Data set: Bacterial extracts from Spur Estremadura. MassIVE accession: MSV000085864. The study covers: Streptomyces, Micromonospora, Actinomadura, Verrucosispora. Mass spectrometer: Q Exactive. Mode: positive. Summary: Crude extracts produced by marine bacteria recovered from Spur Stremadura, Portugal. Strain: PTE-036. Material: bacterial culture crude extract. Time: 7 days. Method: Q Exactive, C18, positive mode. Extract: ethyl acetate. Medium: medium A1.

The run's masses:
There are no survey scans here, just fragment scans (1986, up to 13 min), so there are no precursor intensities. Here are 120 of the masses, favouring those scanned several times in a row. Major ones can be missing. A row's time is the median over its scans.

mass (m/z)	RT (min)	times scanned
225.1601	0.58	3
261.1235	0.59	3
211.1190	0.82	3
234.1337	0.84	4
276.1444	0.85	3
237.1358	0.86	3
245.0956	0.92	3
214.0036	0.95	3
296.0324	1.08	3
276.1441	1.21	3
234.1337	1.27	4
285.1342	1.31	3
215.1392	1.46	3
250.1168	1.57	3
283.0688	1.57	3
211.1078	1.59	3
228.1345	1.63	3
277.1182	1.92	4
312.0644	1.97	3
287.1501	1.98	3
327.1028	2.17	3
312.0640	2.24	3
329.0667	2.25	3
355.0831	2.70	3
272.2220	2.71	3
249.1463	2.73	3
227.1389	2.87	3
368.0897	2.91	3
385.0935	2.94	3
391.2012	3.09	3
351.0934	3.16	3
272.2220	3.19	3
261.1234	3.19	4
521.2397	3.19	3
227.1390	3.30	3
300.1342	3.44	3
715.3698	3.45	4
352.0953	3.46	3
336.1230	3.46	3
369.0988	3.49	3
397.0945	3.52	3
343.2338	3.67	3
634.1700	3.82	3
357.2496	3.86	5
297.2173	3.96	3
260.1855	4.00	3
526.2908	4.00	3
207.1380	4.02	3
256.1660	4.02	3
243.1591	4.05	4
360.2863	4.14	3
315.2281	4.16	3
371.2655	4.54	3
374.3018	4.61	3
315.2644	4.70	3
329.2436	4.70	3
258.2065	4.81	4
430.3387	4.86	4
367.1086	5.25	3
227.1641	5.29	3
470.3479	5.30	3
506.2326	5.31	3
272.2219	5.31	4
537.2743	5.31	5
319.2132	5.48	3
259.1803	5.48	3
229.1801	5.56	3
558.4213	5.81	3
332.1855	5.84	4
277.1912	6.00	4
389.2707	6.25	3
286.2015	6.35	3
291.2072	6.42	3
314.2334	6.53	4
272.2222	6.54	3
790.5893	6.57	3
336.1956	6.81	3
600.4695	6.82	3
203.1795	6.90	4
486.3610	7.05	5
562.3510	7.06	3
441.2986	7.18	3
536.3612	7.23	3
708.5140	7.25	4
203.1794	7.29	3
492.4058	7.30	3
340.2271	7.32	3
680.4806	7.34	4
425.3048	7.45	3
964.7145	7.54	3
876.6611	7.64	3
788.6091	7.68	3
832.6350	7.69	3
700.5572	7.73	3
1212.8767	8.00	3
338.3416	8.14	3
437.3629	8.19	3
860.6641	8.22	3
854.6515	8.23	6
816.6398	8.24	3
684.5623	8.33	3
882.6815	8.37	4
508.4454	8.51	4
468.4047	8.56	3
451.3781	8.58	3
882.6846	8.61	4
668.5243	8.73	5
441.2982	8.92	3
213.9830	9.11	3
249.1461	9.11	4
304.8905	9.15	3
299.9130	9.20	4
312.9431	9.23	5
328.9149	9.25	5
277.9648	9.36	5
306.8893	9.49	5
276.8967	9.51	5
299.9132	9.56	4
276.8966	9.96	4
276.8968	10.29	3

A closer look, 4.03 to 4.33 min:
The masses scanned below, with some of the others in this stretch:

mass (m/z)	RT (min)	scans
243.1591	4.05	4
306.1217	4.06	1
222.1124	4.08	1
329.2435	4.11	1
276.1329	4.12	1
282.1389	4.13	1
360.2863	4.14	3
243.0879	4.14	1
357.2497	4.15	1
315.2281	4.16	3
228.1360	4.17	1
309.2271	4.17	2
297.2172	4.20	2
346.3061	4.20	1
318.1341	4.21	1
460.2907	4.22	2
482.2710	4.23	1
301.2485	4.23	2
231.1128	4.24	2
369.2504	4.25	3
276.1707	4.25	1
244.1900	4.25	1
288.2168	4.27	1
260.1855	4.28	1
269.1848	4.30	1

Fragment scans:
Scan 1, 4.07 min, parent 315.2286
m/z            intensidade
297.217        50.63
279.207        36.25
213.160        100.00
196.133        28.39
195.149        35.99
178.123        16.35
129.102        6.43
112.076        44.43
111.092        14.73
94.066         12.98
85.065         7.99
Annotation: Likely formula C16H30N2O4 ([M+H]+, ion C16H31N2O4+). Confidence 0.98.
Ranked candidates for C16H30N2O4 [M+H]+:
- CC(C)CC(=O)NCC1CCC(NC(=O)CC(C)C)C(O)O1: 15%
- not listed: 85%
Peak formulas, by exact mass:
- 297.217 C16H29N2O3+ (loss of H2O)
- 279.207 C16H27N2O2+ (loss of 2 H2O)
- 213.160 C11H21N2O2+ (loss of C5H10O2)
- 196.133 C11H18NO2+ (loss of C5H13NO2)
- 195.149 C11H19N2O+ (loss of C5H12O3)
- 129.102 C6H13N2O+ (loss of C10H18O3)
- 112.076 C6H10NO+
- 111.092 C6H11N2+
- 94.066 C6H8N+
- 85.065 C5H9O+

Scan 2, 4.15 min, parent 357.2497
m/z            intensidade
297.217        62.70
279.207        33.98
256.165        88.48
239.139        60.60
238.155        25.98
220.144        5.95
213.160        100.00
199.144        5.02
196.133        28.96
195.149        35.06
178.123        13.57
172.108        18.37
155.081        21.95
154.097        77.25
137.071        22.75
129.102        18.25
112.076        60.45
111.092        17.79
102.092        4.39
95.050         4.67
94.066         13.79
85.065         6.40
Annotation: Likely formula C17H32N4O4 ([M+H]+, ion C17H33N4O4+). Confidence 0.76.
Peak formulas, by exact mass:
- 297.217 C16H29N2O3+ (loss of CH4N2O)
- 279.207 C16H27N2O2+ (loss of CH6N2O2)
- 256.165 C12H22N3O3+ (loss of C5H11NO)
- 239.139 C12H19N2O3+ (loss of C5H14N2O)
- 238.155 C12H20N3O2+ (loss of C5H13NO2)
- 213.160 C11H21N2O2+ (loss of C6H12N2O2)
- 199.144 C10H19N2O2+ (loss of C7H14N2O2)
- 196.133 C11H18NO2+ (loss of C6H15N3O2)
- 195.149 C11H19N2O+ (loss of C6H14N2O3)
- 178.123 C11H16NO+ (loss of C6H17N3O3)
- 172.108 C7H14N3O2+ (loss of C10H19NO2)
- 155.081 C7H11N2O2+
- 154.097 C7H12N3O+
- 137.071 C7H9N2O+
- 129.102 C6H13N2O+
- 112.076 C6H10NO+
- 111.092 C6H11N2+
- 102.092 C5H12NO+
- 95.050 C6H7O+
- 94.066 C6H8N+
- 85.065 C5H9O+

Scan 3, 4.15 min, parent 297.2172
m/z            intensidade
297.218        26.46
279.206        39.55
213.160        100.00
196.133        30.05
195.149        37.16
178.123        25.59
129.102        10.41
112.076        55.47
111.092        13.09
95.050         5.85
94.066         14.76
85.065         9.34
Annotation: Comes out with scan 1, and the two masses fit one molecule, C16H30N2O4, as [M+H]+ there and [M+H-H2O]+ here. So this ion is probably C16H29N2O3+.
Peak formulas, by exact mass:
- 297.218 C16H29N2O3+ (precursor)
- 279.206 C16H27N2O2+ (loss of H2O)
- 213.160 C11H21N2O2+ (loss of C5H8O)
- 196.133 C11H18NO2+ (loss of C5H11NO)
- 195.149 C11H19N2O+ (loss of C5H10O2)
- 178.123 C11H16NO+ (loss of C5H13NO2)
- 129.102 C6H13N2O+ (loss of C10H16O2)
- 112.076 C6H10NO+ (loss of C10H19NO2)
- 111.092 C6H11N2+ (loss of C10H18O3)
- 95.050 C6H7O+
- 94.066 C6H8N+
- 85.065 C5H9O+

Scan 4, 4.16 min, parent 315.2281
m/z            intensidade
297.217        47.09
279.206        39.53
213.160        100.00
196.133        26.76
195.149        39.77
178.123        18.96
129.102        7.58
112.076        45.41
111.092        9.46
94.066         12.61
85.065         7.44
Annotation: Likely formula C16H30N2O4 ([M+H]+, ion C16H31N2O4+). Confidence 0.98.
Ranked candidates for C16H30N2O4 [M+H]+:
- CC(C)CC(=O)NCC1CCC(NC(=O)CC(C)C)C(O)O1: 15%
- not listed: 85%
Peak formulas, by exact mass:
- 297.217 C16H29N2O3+ (loss of H2O)
- 279.206 C16H27N2O2+ (loss of 2 H2O)
- 213.160 C11H21N2O2+ (loss of C5H10O2)
- 196.133 C11H18NO2+ (loss of C5H13NO2)
- 195.149 C11H19N2O+ (loss of C5H12O3)
- 129.102 C6H13N2O+ (loss of C10H18O3)
- 112.076 C6H10NO+
- 111.092 C6H11N2+
- 94.066 C6H8N+
- 85.065 C5H9O+

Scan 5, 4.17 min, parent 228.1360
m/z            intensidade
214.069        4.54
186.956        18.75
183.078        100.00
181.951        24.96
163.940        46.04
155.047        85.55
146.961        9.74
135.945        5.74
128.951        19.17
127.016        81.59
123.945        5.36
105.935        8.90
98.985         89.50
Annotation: Ion formula probably C8H23NO4P+. The call may need more than this one scan. Confidence 0.81.
Ranked candidates for C8H19O4P [M+NH4]+:
- butyl diethyl phosphate, CCCCOP(=O)(OCC)OCC: 29%
- not listed: 71%
Peak formulas, by exact mass:
- 183.078 C6H16O4P+ (loss of C2H7N)
- 155.047 C4H12O4P+ (loss of C4H11N)
- 127.016 C2H8O4P+ (loss of C6H15N)
- 98.985 H4O4P+ (loss of C8H19N)

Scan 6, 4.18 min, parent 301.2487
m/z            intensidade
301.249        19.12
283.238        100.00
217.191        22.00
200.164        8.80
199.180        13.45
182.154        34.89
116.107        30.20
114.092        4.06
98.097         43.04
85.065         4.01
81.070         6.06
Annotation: Composition C16H33N2O3+; not identified further. Confidence 1.00.
Peak formulas, by exact mass:
- 301.249 C16H33N2O3+ (precursor)
- 283.238 C16H31N2O2+ (loss of H2O)
- 217.191 C11H25N2O2+ (loss of C5H8O)
- 200.164 C11H22NO2+ (loss of C5H11NO)
- 199.180 C11H23N2O+ (loss of C5H10O2)
- 182.154 C11H20NO+ (loss of C5H13NO2)
- 116.107 C6H14NO+ (loss of C10H19NO2)
- 114.092 C6H12NO+ (loss of C10H21NO2)
- 98.097 C6H12N+
- 85.065 C5H9O+
- 81.070 C6H9+

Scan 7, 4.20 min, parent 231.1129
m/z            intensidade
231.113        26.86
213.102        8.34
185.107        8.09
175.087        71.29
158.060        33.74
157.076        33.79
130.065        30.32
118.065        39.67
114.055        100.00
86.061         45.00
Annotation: Composition C13H15N2O2+; not identified further. Confidence 1.00. Class: Indoles and derivatives.
Peak formulas, by exact mass:
- 231.113 C13H15N2O2+ (precursor)
- 213.102 C13H13N2O+ (loss of H2O)
- 185.107 C12H13N2+ (loss of CH2O2)
- 175.087 C10H11N2O+ (loss of C3H4O)
- 158.060 C10H8NO+ (loss of C3H7NO)
- 157.076 C10H9N2+ (loss of C3H6O2)
- 130.065 C9H8N+ (loss of C4H7NO2)
- 118.065 C8H8N+ (loss of C5H7NO2)
- 114.055 C5H8NO2+ (loss of C8H7N)
- 86.061 C4H8NO+ (loss of C9H7NO)

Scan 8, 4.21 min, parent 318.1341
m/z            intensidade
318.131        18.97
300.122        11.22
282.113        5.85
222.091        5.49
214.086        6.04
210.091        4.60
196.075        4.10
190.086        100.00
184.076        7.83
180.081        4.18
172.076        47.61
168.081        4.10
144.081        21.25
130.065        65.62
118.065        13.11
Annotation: Likely formula C17H19NO5 ([M+H]+, ion C17H20NO5+). Confidence 0.79.
Peak formulas, by exact mass:
- 318.131 C17H20NO5+ (precursor)
- 300.122 C17H18NO4+ (loss of H2O)
- 282.113 C17H16NO3+ (loss of 2 H2O)
- 222.091 C15H12NO+
- 214.086 C13H12NO2+ (loss of C4H8O3)
- 210.091 C14H12NO+ (loss of C3H8O4)
- 196.075 C13H10NO+ (loss of C4H10O4)
- 190.086 C11H12NO2+ (loss of C6H8O3)
- 184.076 C12H10NO+ (loss of C5H10O4)
- 180.081 C13H10N+ (loss of C4H10O5)
- 172.076 C11H10NO+ (loss of C6H10O4)
- 168.081 C12H10N+ (loss of C5H10O5)
- 144.081 C10H10N+ (loss of C7H10O5)
- 130.065 C9H8N+ (loss of C8H12O5)
- 118.065 C8H8N+

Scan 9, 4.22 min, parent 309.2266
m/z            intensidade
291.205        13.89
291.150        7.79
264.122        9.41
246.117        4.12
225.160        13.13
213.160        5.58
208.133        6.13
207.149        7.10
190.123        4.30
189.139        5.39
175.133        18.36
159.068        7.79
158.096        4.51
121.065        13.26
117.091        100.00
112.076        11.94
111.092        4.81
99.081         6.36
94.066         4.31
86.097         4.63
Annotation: Likely formula C15H32O6 ([M+H]+, ion C15H33O6+). Confidence 0.86. Class: Organooxygen compounds. This scan alone may not settle the call.
Ranked candidates for C15H32O6 [M+H]+:
- PPG (5), CC(O)COC(C)COC(C)COC(C)COC(C)CO: 16%
- OCCCOCCCOCCCOCCCOCCCO: 8%
- CC(O)COCC(C)OC(C)COCC(C)OC(C)CO: 6%
- CC(O)COC(C)COCC(C)OCC(C)OCC(C)O: 4%
- CC(O)COCC(C)OCC(C)OCC(C)OCC(C)O (in silico): 3%
- not listed: 63%
Peak formulas, by exact mass:
- 175.133 C9H19O3+ (loss of C6H14O3)
- 121.065 C8H9O+
- 117.091 C6H13O2+ (loss of C9H20O4)
- 99.081 C6H11O+

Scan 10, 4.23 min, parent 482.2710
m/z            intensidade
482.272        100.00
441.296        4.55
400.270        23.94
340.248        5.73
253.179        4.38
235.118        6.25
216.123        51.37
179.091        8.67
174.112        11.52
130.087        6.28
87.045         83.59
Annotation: Ion formula probably C23H41NNaO8+. This ion alone may not settle the call. Confidence 0.84.
Peak formulas, by exact mass:
- 482.272 C23H41NNaO8+ (precursor)
- 400.270 C21H38NO6+ (loss of C2H3NaO2)
- 340.248 C19H34NO4+ (loss of C4H7NaO4)
- 235.118 C10H19O6+
- 216.123 C10H18NO4+
- 179.091 C7H15O5+
- 174.112 C8H16NO3+
- 130.087 C6H12NO2+
- 87.045 C4H7O2+

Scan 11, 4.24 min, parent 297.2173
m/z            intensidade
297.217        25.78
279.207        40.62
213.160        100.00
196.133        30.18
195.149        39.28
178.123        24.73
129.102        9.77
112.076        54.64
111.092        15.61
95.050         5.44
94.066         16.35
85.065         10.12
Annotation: Appears at about the same time as scan 1, and the two masses fit one molecule, C16H30N2O4, as [M+H]+ there and [M+H-H2O]+ here. The ion is then C16H29N2O3+.
Peak formulas, by exact mass:
- 297.217 C16H29N2O3+ (precursor)
- 279.207 C16H27N2O2+ (loss of H2O)
- 213.160 C11H21N2O2+ (loss of C5H8O)
- 196.133 C11H18NO2+ (loss of C5H11NO)
- 195.149 C11H19N2O+ (loss of C5H10O2)
- 178.123 C11H16NO+ (loss of C5H13NO2)
- 129.102 C6H13N2O+ (loss of C10H16O2)
- 112.076 C6H10NO+ (loss of C10H19NO2)
- 111.092 C6H11N2+ (loss of C10H18O3)
- 95.050 C6H7O+
- 94.066 C6H8N+
- 85.065 C5H9O+

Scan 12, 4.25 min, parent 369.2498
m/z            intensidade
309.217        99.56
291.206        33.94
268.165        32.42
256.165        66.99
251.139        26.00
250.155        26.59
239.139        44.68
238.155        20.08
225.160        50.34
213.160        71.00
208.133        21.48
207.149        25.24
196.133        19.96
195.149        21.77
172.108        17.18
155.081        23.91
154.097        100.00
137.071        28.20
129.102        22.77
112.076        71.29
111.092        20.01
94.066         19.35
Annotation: Formula C18H32N4O4 ([M+H]+), rings plus double bonds: 5. No structure assigned.
Peak formulas, by exact mass:
- 309.217 C17H29N2O3+ (loss of CH4N2O)
- 291.206 C17H27N2O2+ (loss of CH6N2O2)
- 268.165 C13H22N3O3+ (loss of C5H11NO)
- 256.165 C12H22N3O3+ (loss of C6H11NO)
- 251.139 C13H19N2O3+ (loss of C5H14N2O)
- 250.155 C13H20N3O2+ (loss of C5H13NO2)
- 239.139 C12H19N2O3+ (loss of C6H14N2O)
- 238.155 C12H20N3O2+ (loss of C6H13NO2)
- 225.160 C12H21N2O2+ (loss of C6H12N2O2)
- 213.160 C11H21N2O2+ (loss of C7H12N2O2)
- 208.133 C12H18NO2+ (loss of C6H15N3O2)
- 207.149 C12H19N2O+ (loss of C6H14N2O3)
- 196.133 C11H18NO2+ (loss of C7H15N3O2)
- 195.149 C11H19N2O+ (loss of C7H14N2O3)
- 172.108 C7H14N3O2+ (loss of C11H19NO2)
- 155.081 C7H11N2O2+
- 154.097 C7H12N3O+
- 137.071 C7H9N2O+
- 129.102 C6H13N2O+
- 112.076 C6H10NO+
- 111.092 C6H11N2+
- 94.066 C6H8N+

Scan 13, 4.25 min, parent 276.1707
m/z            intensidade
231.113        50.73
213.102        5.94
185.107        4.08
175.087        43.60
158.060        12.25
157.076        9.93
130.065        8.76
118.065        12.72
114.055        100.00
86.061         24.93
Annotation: Ion formula probably C15H22N3O2+. Confidence 0.51.
Peak formulas, by exact mass:
- 231.113 C13H15N2O2+ (loss of C2H7N)
- 213.102 C13H13N2O+
- 185.107 C12H13N2+ (loss of C3H9NO2)
- 175.087 C10H11N2O+ (loss of C5H11NO)
- 158.060 C10H8NO+ (loss of C5H14N2O)
- 157.076 C10H9N2+ (loss of C5H13NO2)
- 130.065 C9H8N+ (loss of C6H14N2O2)
- 118.065 C8H8N+ (loss of C7H14N2O2)
- 114.055 C5H8NO2+ (loss of C10H14N2)
- 86.061 C4H8NO+ (loss of C11H14N2O)

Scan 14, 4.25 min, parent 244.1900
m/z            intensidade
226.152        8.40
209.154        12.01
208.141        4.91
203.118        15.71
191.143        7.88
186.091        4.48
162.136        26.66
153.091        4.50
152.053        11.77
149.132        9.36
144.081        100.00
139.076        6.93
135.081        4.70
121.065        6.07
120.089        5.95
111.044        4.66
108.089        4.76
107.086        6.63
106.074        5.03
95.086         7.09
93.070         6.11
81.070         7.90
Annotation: Ion formula probably C13H26NO3+. This scan alone may not settle the call. Some main peaks are unassigned, so the spectrum may be mixed.

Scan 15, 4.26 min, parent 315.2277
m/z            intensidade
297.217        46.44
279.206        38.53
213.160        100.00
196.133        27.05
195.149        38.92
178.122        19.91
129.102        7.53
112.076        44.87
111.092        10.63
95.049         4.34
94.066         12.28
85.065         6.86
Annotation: Likely formula C16H30N2O4 ([M+H]+, ion C16H31N2O4+). Confidence 0.98.
Ranked candidates for C16H30N2O4 [M+H]+:
- CC(C)CC(=O)NCC1CCC(NC(=O)CC(C)C)C(O)O1: 15%
- not listed: 85%
Peak formulas, by exact mass:
- 297.217 C16H29N2O3+ (loss of H2O)
- 279.206 C16H27N2O2+ (loss of 2 H2O)
- 213.160 C11H21N2O2+ (loss of C5H10O2)
- 196.133 C11H18NO2+ (loss of C5H13NO2)
- 195.149 C11H19N2O+ (loss of C5H12O3)
- 129.102 C6H13N2O+ (loss of C10H18O3)
- 112.076 C6H10NO+
- 111.092 C6H11N2+
- 95.049 C6H7O+
- 94.066 C6H8N+
- 85.065 C5H9O+

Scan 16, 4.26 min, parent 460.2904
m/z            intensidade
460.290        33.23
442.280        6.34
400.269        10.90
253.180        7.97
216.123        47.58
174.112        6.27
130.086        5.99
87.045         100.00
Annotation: Composition C23H42NO8+; not identified further. Confidence 0.95.
Peak formulas, by exact mass:
- 460.290 C23H42NO8+ (precursor)
- 442.280 C23H40NO7+ (loss of H2O)
- 400.269 C21H38NO6+ (loss of C2H4O2)
- 253.180 C15H25O3+
- 216.123 C10H18NO4+
- 174.112 C8H16NO3+
- 130.086 C6H12NO2+
- 87.045 C4H7O2+

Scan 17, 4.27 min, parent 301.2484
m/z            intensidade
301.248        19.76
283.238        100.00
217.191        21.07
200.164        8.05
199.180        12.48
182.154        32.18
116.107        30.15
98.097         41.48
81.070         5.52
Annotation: Likely formula C16H32N2O3 ([M+H]+, ion C16H33N2O3+). Confidence 0.98.
Peak formulas, by exact mass:
- 301.248 C16H33N2O3+ (precursor)
- 283.238 C16H31N2O2+ (loss of H2O)
- 217.191 C11H25N2O2+ (loss of C5H8O)
- 200.164 C11H22NO2+ (loss of C5H11NO)
- 199.180 C11H23N2O+ (loss of C5H10O2)
- 182.154 C11H20NO+ (loss of C5H13NO2)
- 116.107 C6H14NO+ (loss of C10H19NO2)
- 98.097 C6H12N+
- 81.070 C6H9+

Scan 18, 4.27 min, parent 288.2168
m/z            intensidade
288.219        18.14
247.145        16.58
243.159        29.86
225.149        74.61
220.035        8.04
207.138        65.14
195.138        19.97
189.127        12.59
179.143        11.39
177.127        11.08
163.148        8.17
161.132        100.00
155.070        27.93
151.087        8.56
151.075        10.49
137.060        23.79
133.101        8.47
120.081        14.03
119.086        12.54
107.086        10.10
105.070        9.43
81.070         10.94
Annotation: Likely formula C15H26O4 ([M+NH4]+, ion C15H30NO4+). Confidence 0.84.
Peak formulas, by exact mass:
- 288.219 C15H30NO4+ (precursor)
- 243.159 C13H23O4+ (loss of C2H7N)
- 225.149 C13H21O3+
- 207.138 C13H19O2+
- 195.138 C12H19O2+
- 189.127 C13H17O+
- 179.143 C12H19O+
- 177.127 C12H17O+
- 163.148 C12H19+
- 161.132 C12H17+
- 155.070 C8H11O3+
- 151.075 C9H11O2+
- 137.060 C8H9O2+
- 133.101 C10H13+
- 119.086 C9H11+
- 107.086 C8H11+
- 105.070 C8H9+
- 81.070 C6H9+

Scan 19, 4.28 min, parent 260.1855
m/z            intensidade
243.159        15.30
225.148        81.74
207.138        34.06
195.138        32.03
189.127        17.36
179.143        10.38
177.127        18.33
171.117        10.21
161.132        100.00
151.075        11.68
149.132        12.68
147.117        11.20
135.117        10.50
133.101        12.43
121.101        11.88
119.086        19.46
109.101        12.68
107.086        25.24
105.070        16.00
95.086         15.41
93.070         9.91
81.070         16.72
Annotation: Composition C13H26NO4+; not identified further. Confidence 1.00.
Peak formulas, by exact mass:
- 243.159 C13H23O4+ (loss of NH3)
- 225.148 C13H21O3+ (loss of H2O + NH3)
- 207.138 C13H19O2+ (loss of 2 H2O + NH3)
- 195.138 C12H19O2+
- 189.127 C13H17O+
- 179.143 C12H19O+
- 177.127 C12H17O+
- 171.117 C13H15+
- 161.132 C12H17+
- 149.132 C11H17+
- 147.117 C11H15+
- 135.117 C10H15+
- 133.101 C10H13+
- 121.101 C9H13+
- 119.086 C9H11+
- 109.101 C8H13+ (loss of C5H13NO4)
- 107.086 C8H11+
- 105.070 C8H9+
- 95.086 C7H11+ (loss of C6H15NO4)
- 93.070 C7H9+
- 81.070 C6H9+ (loss of C7H17NO4)

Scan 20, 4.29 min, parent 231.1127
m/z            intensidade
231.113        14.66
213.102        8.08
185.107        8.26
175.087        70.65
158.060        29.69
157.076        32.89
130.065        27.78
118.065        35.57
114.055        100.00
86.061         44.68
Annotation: Composition C13H15N2O2+; not identified further. Confidence 1.00. Class: Indoles and derivatives.
Peak formulas, by exact mass:
- 231.113 C13H15N2O2+ (precursor)
- 213.102 C13H13N2O+ (loss of H2O)
- 185.107 C12H13N2+ (loss of CH2O2)
- 175.087 C10H11N2O+ (loss of C3H4O)
- 158.060 C10H8NO+ (loss of C3H7NO)
- 157.076 C10H9N2+ (loss of C3H6O2)
- 130.065 C9H8N+ (loss of C4H7NO2)
- 118.065 C8H8N+ (loss of C5H7NO2)
- 114.055 C5H8NO2+ (loss of C8H7N)
- 86.061 C4H8NO+ (loss of C9H7NO)

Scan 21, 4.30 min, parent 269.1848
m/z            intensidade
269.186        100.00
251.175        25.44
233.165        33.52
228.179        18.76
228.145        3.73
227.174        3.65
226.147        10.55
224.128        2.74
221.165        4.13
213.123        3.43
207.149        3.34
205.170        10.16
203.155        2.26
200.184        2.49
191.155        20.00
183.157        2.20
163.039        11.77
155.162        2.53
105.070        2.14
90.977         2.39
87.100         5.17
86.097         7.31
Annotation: Likely formula C14H24N2O3 ([M+H]+, ion C14H25N2O3+). Confidence 0.85.
Peak formulas, by exact mass:
- 269.186 C14H25N2O3+ (precursor)
- 251.175 C14H23N2O2+ (loss of H2O)
- 233.165 C14H21N2O+ (loss of 2 H2O)
- 224.128 C12H18NO3+ (loss of C2H7N)
- 221.165 C13H21N2O+ (loss of CH4O2)
- 213.123 C10H17N2O3+ (loss of C4H8)
- 207.149 C12H19N2O+ (loss of C2H6O2)
- 205.170 C13H21N2+ (loss of CH2O2 + H2O)
- 203.155 C13H19N2+
- 191.155 C12H19N2+ (loss of C2H6O3)
- 105.070 C8H9+ (loss of C6H16N2O3)
- 86.097 C5H12N+ (loss of C9H13NO3)

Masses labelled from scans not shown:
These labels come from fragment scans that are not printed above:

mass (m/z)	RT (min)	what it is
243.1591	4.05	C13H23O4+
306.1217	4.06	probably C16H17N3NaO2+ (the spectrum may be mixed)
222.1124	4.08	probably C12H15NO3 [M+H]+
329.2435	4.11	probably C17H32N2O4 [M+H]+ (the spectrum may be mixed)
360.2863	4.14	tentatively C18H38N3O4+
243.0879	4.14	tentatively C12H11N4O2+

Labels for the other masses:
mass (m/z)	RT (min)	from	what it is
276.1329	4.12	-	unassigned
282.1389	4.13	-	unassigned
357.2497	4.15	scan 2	probably C17H32N4O4 [M+H]+
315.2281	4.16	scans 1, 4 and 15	probably C16H30N2O4 [M+H]+
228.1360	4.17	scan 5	tentatively C8H23NO4P+
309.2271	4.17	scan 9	probably C15H32O6 [M+H]+
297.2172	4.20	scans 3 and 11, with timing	probably [M+H-H2O]+ of the molecule that gives 315.2281 (C16H30N2O4)
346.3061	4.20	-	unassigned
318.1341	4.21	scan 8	probably C17H19NO5 [M+H]+
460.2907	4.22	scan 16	C23H42NO8+
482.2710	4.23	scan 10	tentatively C23H41NNaO8+
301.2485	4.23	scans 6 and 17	probably C16H32N2O3 [M+H]+
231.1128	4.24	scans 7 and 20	C13H15N2O2+
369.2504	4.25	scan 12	probably C18H32N4O4 [M+H]+
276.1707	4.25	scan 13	tentatively C15H22N3O2+
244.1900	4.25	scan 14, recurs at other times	tentatively C13H26NO3+ (the spectrum may be mixed) (perhaps background, or a peak's tail)
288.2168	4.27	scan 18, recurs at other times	probably C15H26O4 [M+NH4]+ (perhaps background, or a peak's tail)
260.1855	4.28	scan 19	C13H26NO4+
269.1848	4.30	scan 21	probably C14H24N2O3 [M+H]+

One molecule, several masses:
- At 4.16 min, 2 masses probably come from one molecule, C16H30N2O4: 315.2281 [M+H]+ and 297.2172 [M+H-H2O]+.